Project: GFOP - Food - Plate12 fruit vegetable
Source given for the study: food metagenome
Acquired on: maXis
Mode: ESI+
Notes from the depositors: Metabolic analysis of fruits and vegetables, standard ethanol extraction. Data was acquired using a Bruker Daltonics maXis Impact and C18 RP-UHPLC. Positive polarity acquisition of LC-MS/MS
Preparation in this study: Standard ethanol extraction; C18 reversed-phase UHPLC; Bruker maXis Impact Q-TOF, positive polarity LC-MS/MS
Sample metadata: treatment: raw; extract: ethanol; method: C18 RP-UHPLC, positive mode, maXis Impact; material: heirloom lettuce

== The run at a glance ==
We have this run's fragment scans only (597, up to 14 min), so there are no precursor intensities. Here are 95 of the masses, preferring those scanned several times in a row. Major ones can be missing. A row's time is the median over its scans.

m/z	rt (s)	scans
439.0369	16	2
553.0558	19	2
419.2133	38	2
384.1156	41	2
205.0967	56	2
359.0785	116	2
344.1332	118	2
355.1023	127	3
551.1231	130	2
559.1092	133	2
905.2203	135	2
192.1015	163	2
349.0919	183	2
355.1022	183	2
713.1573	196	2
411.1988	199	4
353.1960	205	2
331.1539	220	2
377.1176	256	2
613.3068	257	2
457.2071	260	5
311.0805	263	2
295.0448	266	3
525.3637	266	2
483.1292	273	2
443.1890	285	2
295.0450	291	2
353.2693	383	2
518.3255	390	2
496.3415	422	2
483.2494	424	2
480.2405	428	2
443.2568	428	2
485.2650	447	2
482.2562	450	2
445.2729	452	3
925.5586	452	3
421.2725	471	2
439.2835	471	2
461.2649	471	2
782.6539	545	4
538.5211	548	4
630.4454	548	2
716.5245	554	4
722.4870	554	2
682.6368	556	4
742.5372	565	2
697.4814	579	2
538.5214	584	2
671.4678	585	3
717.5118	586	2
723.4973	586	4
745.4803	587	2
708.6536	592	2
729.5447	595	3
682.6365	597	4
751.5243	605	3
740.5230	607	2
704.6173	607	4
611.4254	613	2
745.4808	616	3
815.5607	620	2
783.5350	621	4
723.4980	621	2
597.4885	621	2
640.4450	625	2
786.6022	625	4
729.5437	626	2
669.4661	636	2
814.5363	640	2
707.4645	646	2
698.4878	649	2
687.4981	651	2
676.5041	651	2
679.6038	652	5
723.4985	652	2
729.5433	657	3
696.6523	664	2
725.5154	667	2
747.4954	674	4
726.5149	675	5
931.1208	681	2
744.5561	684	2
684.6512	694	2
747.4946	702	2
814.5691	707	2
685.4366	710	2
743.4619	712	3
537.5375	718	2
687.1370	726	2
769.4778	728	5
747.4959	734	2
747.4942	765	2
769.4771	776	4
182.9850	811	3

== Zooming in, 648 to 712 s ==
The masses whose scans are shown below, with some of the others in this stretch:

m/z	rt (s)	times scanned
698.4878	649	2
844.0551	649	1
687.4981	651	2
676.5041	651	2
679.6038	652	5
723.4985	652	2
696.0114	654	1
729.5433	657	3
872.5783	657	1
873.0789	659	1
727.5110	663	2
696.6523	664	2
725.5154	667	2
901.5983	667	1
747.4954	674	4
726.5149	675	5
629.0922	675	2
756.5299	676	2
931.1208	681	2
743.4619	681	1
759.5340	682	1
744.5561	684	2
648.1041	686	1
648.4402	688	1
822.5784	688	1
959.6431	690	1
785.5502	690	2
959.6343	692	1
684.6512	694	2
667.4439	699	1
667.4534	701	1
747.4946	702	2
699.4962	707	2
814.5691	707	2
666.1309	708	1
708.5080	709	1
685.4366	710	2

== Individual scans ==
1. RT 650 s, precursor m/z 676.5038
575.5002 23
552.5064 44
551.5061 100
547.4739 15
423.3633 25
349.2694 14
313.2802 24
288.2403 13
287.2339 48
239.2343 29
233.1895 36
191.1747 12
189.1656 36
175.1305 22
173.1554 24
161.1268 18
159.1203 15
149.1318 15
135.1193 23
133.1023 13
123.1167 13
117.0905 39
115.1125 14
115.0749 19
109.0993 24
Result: Fragments with one fitting formula: 133.1023 C10H13+, 123.1167 C9H15+. Formula: undetermined. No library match.

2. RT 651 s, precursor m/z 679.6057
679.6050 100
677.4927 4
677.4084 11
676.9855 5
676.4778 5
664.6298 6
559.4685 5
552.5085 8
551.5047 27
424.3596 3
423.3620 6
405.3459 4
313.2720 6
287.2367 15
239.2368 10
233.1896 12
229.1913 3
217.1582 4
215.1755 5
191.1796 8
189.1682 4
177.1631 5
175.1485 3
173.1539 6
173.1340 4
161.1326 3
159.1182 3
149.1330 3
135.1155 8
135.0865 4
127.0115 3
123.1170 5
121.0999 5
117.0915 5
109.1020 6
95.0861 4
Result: Fragments with one fitting formula: 161.1326 C12H17+, 159.1182 C12H15+, 149.1330 C11H17+, 123.1170 C9H15+, 109.1020 C8H13+, 95.0861 C7H11+. Formula: undetermined. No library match.

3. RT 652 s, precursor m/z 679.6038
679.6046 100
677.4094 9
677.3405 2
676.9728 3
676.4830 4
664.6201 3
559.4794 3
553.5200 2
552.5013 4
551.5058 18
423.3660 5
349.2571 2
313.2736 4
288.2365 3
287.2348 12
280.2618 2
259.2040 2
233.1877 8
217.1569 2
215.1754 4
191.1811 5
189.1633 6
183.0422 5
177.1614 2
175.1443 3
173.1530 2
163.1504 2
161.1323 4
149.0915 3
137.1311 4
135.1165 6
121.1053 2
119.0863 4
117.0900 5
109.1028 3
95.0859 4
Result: Fragments with one fitting formula: 161.1323 C12H17+, 149.0915 C5H13N2O3+, 119.0863 C9H11+, 95.0859 C7H11+. Formula: undetermined. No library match.

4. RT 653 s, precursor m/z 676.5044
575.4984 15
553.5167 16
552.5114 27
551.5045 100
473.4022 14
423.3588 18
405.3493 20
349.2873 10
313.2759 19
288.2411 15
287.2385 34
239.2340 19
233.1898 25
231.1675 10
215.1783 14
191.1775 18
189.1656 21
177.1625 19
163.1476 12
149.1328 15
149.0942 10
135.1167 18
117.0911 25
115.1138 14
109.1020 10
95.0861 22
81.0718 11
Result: Fragments with one fitting formula: 149.1328 C11H17+, 135.1167 C10H15+, 109.1020 C8H13+, 95.0861 C7H11+. Formula: undetermined. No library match.

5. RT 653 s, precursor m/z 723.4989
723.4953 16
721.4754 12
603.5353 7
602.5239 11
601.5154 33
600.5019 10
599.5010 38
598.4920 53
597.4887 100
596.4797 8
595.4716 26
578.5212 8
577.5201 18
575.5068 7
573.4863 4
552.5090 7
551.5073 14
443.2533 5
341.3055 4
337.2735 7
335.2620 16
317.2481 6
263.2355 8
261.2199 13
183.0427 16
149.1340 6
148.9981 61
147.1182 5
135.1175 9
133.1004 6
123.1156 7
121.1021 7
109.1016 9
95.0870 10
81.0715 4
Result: [M+Na]+ of C39H73O8P; a weak lead is CCCCCC=CCC=CCCCCCCCC(=O)OCC(COP(=O)(O)OCC)OC(=O)CCCCCCCCCCCCCCC or something close to it. Another ion of the same compound would help confirm this.
Peak assignments: m/z 95.0870 C7H11+ | m/z 109.1016 C8H13+ | m/z 121.1021 C9H13+ | m/z 133.1004 C10H13+ | m/z 135.1175 C10H15+ | m/z 147.1182 C11H15+ | m/z 148.9981 C2H7NaO4P+ | m/z 317.2481 C21H33O2+ | m/z 341.3055 C21H41O3+ | m/z 551.5073 C35H67O4+ | m/z 575.5068 C37H67O4+ | m/z 599.5010 C37H68NaO4+ | m/z 601.5154 C37H70NaO4+ | m/z 603.5353 C37H72NaO4+ | m/z 723.4953 C39H73NaO8P+ (precursor)

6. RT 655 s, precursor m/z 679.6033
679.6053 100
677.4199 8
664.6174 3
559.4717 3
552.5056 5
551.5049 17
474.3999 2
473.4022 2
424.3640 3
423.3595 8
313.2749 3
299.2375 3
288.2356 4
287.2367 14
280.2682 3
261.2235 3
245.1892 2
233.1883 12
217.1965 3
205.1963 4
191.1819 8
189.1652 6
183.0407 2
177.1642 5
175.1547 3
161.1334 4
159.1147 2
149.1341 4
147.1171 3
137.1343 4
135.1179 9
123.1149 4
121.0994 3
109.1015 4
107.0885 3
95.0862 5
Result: Fragments with one fitting formula: 161.1334 C12H17+, 147.1171 C11H15+, 135.1179 C10H15+, 109.1015 C8H13+, 95.0862 C7H11+. Formula: undetermined. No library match.

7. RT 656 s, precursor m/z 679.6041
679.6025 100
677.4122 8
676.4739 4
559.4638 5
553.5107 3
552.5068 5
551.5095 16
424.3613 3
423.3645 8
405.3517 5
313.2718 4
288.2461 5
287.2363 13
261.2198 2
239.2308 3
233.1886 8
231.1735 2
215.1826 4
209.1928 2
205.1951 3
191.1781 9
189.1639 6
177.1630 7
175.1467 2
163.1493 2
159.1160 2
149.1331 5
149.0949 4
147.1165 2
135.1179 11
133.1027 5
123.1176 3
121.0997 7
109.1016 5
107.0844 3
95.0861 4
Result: Fragments with one fitting formula: 163.1493 C12H19+, 149.1331 C11H17+, 135.1179 C10H15+, 123.1176 C9H15+, 109.1016 C8H13+, 95.0861 C7H11+. Formula: undetermined. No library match.

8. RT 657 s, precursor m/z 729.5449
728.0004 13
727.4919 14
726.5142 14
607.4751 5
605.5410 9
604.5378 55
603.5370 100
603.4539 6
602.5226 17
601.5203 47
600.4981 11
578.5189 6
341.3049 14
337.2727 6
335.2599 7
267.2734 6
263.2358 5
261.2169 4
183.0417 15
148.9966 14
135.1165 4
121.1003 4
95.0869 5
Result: [M+H]+ of C41H77O8P; a weak lead is CCCCCC=CCC=CCCCCCCCC(=O)OC(COC(=O)CCCCCCCCCCCCCCCCC)COP(=O)(O)OCC or something close to it.
Peak assignments: m/z 95.0869 C7H11+ | m/z 121.1003 C9H13+ | m/z 135.1165 C10H15+ | m/z 183.0417 C5H12O5P+ | m/z 263.2358 C18H31O+ | m/z 335.2599 C21H35O3+ | m/z 337.2727 C21H37O3+ | m/z 341.3049 C21H41O3+ | m/z 601.5203 C39H69O4+ | m/z 603.5370 C39H71O4+

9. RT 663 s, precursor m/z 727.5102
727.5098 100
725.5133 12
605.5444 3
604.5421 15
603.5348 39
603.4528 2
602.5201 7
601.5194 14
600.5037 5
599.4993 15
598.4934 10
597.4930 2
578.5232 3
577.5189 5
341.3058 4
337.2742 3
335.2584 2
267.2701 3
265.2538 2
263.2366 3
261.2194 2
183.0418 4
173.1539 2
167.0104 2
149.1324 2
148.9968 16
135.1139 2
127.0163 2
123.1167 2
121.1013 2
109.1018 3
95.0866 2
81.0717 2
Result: Fragments with one fitting formula: 121.1013 C9H13+, 109.1018 C8H13+. Formula: undetermined. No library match.

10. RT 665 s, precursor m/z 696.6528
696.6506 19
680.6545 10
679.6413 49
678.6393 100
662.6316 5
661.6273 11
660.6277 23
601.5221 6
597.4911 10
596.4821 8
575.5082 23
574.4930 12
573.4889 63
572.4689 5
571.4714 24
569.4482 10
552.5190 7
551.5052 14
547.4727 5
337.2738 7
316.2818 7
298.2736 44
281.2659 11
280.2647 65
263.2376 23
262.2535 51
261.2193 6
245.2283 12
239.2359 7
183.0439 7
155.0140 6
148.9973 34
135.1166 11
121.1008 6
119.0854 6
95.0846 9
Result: Tentatively the lipid Cer 43:1;O4 (C43H85NO5, [M+H]+).
Peak assignments: m/z 95.0846 C7H11+ | m/z 119.0854 C9H11+ | m/z 121.1008 C9H13+ | m/z 135.1166 C10H15+ | m/z 239.2359 C16H31O+ | m/z 245.2283 C18H29+ | m/z 261.2193 C18H29O+ | m/z 262.2535 C18H32N+ | m/z 263.2376 C18H31O+ | m/z 280.2647 C18H34NO+ | m/z 298.2736 C18H36NO2+ | m/z 337.2738 C21H37O3+ | m/z 551.5052 C35H67O4+ | m/z 660.6277 C43H82NO3+ (loss of 2 H2O) | m/z 678.6393 C43H84NO4+ (loss of H2O) | m/z 696.6506 C43H86NO5+ (precursor)

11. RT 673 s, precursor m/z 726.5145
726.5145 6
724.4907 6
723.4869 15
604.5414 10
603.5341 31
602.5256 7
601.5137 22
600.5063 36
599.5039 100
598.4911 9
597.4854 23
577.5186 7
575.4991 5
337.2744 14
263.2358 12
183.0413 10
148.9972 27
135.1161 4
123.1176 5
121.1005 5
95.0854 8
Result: [M+H]+ of C41H73O8P; a weak lead is CCC=CCC=CCC=CCCCCCC(=O)OC(COC(=O)CCCCCCCCCC=CCCCCCCCC)COP(=O)(O)OCC or something close to it. What was isolated is the M+1 isotope of that ion.

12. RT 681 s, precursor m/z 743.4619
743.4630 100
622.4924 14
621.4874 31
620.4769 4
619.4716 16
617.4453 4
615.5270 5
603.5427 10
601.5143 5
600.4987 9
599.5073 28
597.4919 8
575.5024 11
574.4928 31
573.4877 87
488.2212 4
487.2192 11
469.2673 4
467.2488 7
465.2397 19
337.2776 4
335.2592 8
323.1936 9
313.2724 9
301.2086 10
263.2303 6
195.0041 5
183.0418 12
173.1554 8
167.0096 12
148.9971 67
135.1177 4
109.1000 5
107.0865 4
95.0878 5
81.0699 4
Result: Tentative formulas, best first: C41H69NaO8P+, score 0.29. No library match.

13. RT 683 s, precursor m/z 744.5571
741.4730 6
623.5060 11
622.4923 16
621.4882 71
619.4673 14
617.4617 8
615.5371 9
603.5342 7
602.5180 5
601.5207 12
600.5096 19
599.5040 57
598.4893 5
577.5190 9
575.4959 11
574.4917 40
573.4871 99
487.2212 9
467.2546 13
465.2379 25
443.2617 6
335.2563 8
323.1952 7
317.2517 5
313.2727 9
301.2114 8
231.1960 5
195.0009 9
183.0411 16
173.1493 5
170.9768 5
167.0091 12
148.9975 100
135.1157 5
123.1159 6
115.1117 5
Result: Tentative composition C41H79NO8P+. Another ion of the same compound would help confirm this.
Peak assignments: m/z 115.1117 C7H15O+ | m/z 123.1159 C9H15+ | m/z 135.1157 C10H15+ | m/z 167.0091 C4H8O5P+ | m/z 183.0411 C5H12O5P+ | m/z 231.1960 C13H27O3+ | m/z 313.2727 C19H37O3+ | m/z 335.2563 C21H35O3+ | m/z 573.4871 C37H65O4+ | m/z 577.5190 C37H69O4+ | m/z 599.5040 C39H67O4+ | m/z 601.5207 C39H69O4+ | m/z 602.5180 C38H68NO4+ | m/z 603.5342 C39H71O4+ | m/z 615.5371 C40H71O4+ | m/z 619.4673 C34H68O7P+ | m/z 621.4882 C34H70O7P+ | m/z 623.5060 C34H72O7P+

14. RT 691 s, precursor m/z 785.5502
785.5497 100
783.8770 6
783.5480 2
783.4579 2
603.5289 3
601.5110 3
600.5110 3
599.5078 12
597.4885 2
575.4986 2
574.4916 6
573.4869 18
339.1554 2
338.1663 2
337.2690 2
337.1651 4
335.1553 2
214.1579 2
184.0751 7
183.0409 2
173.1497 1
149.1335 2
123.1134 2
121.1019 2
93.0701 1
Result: Fragments with one fitting formula: 149.1335 C11H17+, 121.1019 C9H13+, 93.0701 C7H9+. Formula: undetermined. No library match.

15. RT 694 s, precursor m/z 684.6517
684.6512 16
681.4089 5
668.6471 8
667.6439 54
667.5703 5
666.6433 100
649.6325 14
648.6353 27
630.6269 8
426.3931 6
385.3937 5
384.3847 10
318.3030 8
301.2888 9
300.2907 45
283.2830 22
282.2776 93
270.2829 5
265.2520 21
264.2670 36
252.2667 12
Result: Ion C42H86NO5+, likely [M+H]+ of C42H85NO5; structure open. Class: Sphingolipids.
Peak assignments: m/z 252.2667 C17H34N+ | m/z 264.2670 C18H34N+ | m/z 265.2520 C18H33O+ | m/z 282.2776 C18H36NO+ | m/z 300.2907 C18H38NO2+ | m/z 301.2888 C22H37+ | m/z 318.3030 C18H40NO3+ | m/z 384.3847 C24H50NO2+ | m/z 426.3931 C26H52NO3+ | m/z 666.6433 C42H84NO4+ (loss of H2O) | m/z 684.6512 C42H86NO5+ (precursor)

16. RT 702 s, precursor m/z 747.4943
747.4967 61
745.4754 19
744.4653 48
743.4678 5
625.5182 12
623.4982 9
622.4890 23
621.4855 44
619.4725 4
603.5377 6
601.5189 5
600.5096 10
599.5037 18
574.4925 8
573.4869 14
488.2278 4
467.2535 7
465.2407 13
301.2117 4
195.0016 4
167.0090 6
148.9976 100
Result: Ion C41H73NaO8P+, likely [M+Na]+ of C41H73O8P; structure open. Class: Glycerophospholipids.
Ranked candidates for C41H73O8P [M+Na]+: CCC=CCC=CCC=CCCCCCCCC(=O)OC(COC(=O)CCCCCCCC=CCCCCCCCC)COP(=O)(O)OCC, p=0.24 | CCCC=CCC=CCCCCCCCC(=O)OCC(COP(=O)(O)OCC)OC(=O)CCCCCCCCCC=CCC=CCCCCC, p=0.07 | not listed, p=0.69
Peak assignments: m/z 148.9976 C2H7NaO4P+ | m/z 195.0016 C3H9NaO6P+ | m/z 301.2117 C18H30NaO2+ | m/z 625.5182 C39H70NaO4+ | m/z 747.4967 C41H73NaO8P+ (precursor)

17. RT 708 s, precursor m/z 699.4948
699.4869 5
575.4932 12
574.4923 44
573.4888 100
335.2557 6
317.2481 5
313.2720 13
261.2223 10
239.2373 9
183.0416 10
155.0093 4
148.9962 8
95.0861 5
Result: [M+H]+ of C39H71O8P; a weak lead is CCC=CCC=CCC=CCCCCCCCC(=O)OC(COC(=O)CCCCCCCCCCCCCCC)COP(=O)(O)OCC or something close to it. Class: Glycerophospholipids.
Peak assignments: m/z 95.0861 C7H11+ | m/z 155.0093 C3H8O5P+ | m/z 183.0416 C5H12O5P+ | m/z 239.2373 C16H31O+ | m/z 261.2223 C18H29O+ | m/z 313.2720 C19H37O3+ | m/z 317.2481 C21H33O2+ | m/z 335.2557 C21H35O3+ | m/z 573.4888 C37H65O4+

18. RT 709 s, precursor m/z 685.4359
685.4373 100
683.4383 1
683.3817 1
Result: Composition C42H63NaO4P+; not identified further. Another ion of the same compound would help confirm this.

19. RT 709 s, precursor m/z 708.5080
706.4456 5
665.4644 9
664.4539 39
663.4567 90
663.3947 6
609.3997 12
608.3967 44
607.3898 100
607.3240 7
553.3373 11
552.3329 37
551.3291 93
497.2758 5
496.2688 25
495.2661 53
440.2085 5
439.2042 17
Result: Tentative formulas, best first: C37H76NO7P2+, score 0.11. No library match.

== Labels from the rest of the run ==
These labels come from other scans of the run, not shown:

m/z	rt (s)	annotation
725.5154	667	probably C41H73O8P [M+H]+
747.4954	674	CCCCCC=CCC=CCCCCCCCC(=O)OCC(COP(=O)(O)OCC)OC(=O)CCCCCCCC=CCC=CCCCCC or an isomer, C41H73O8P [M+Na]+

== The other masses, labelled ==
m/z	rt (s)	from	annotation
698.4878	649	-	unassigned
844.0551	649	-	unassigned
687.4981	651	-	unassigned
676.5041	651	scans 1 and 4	unassigned
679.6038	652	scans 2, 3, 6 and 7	unassigned
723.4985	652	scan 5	tentatively CCCCCC=CCC=CCCCCCCCC(=O)OCC(COP(=O)(O)OCC)OC(=O)CCCCCCCCCCCCCCC or an isomer, C39H73O8P [M+Na]+
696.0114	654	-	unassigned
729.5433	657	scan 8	tentatively CCCCCC=CCC=CCCCCCCCC(=O)OC(COC(=O)CCCCCCCCCCCCCCCCC)COP(=O)(O)OCC or an isomer, C41H77O8P [M+H]+
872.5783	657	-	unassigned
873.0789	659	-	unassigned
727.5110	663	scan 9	unassigned
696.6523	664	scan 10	tentatively Cer 43:1;O4, C43H85NO5 [M+H]+
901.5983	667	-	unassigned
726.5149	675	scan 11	perhaps an isotope peak of C41H74O8P+
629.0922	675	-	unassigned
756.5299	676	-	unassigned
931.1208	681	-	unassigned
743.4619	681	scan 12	unassigned
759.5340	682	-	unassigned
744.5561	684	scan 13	tentatively C41H79NO8P+
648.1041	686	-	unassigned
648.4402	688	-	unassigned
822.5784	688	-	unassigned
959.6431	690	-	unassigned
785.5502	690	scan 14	unassigned
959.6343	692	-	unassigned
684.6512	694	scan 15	probably C42H85NO5 [M+H]+
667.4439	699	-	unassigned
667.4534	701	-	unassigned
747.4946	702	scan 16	probably C41H73O8P [M+Na]+
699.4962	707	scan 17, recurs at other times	tentatively CCC=CCC=CCC=CCCCCCCCC(=O)OC(COC(=O)CCCCCCCCCCCCCCC)COP(=O)(O)OCC or an isomer, C39H71O8P [M+H]+ (perhaps background, or a peak's tail)
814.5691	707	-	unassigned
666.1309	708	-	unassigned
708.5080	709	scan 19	unassigned
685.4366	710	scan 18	probably C42H63NaO4P+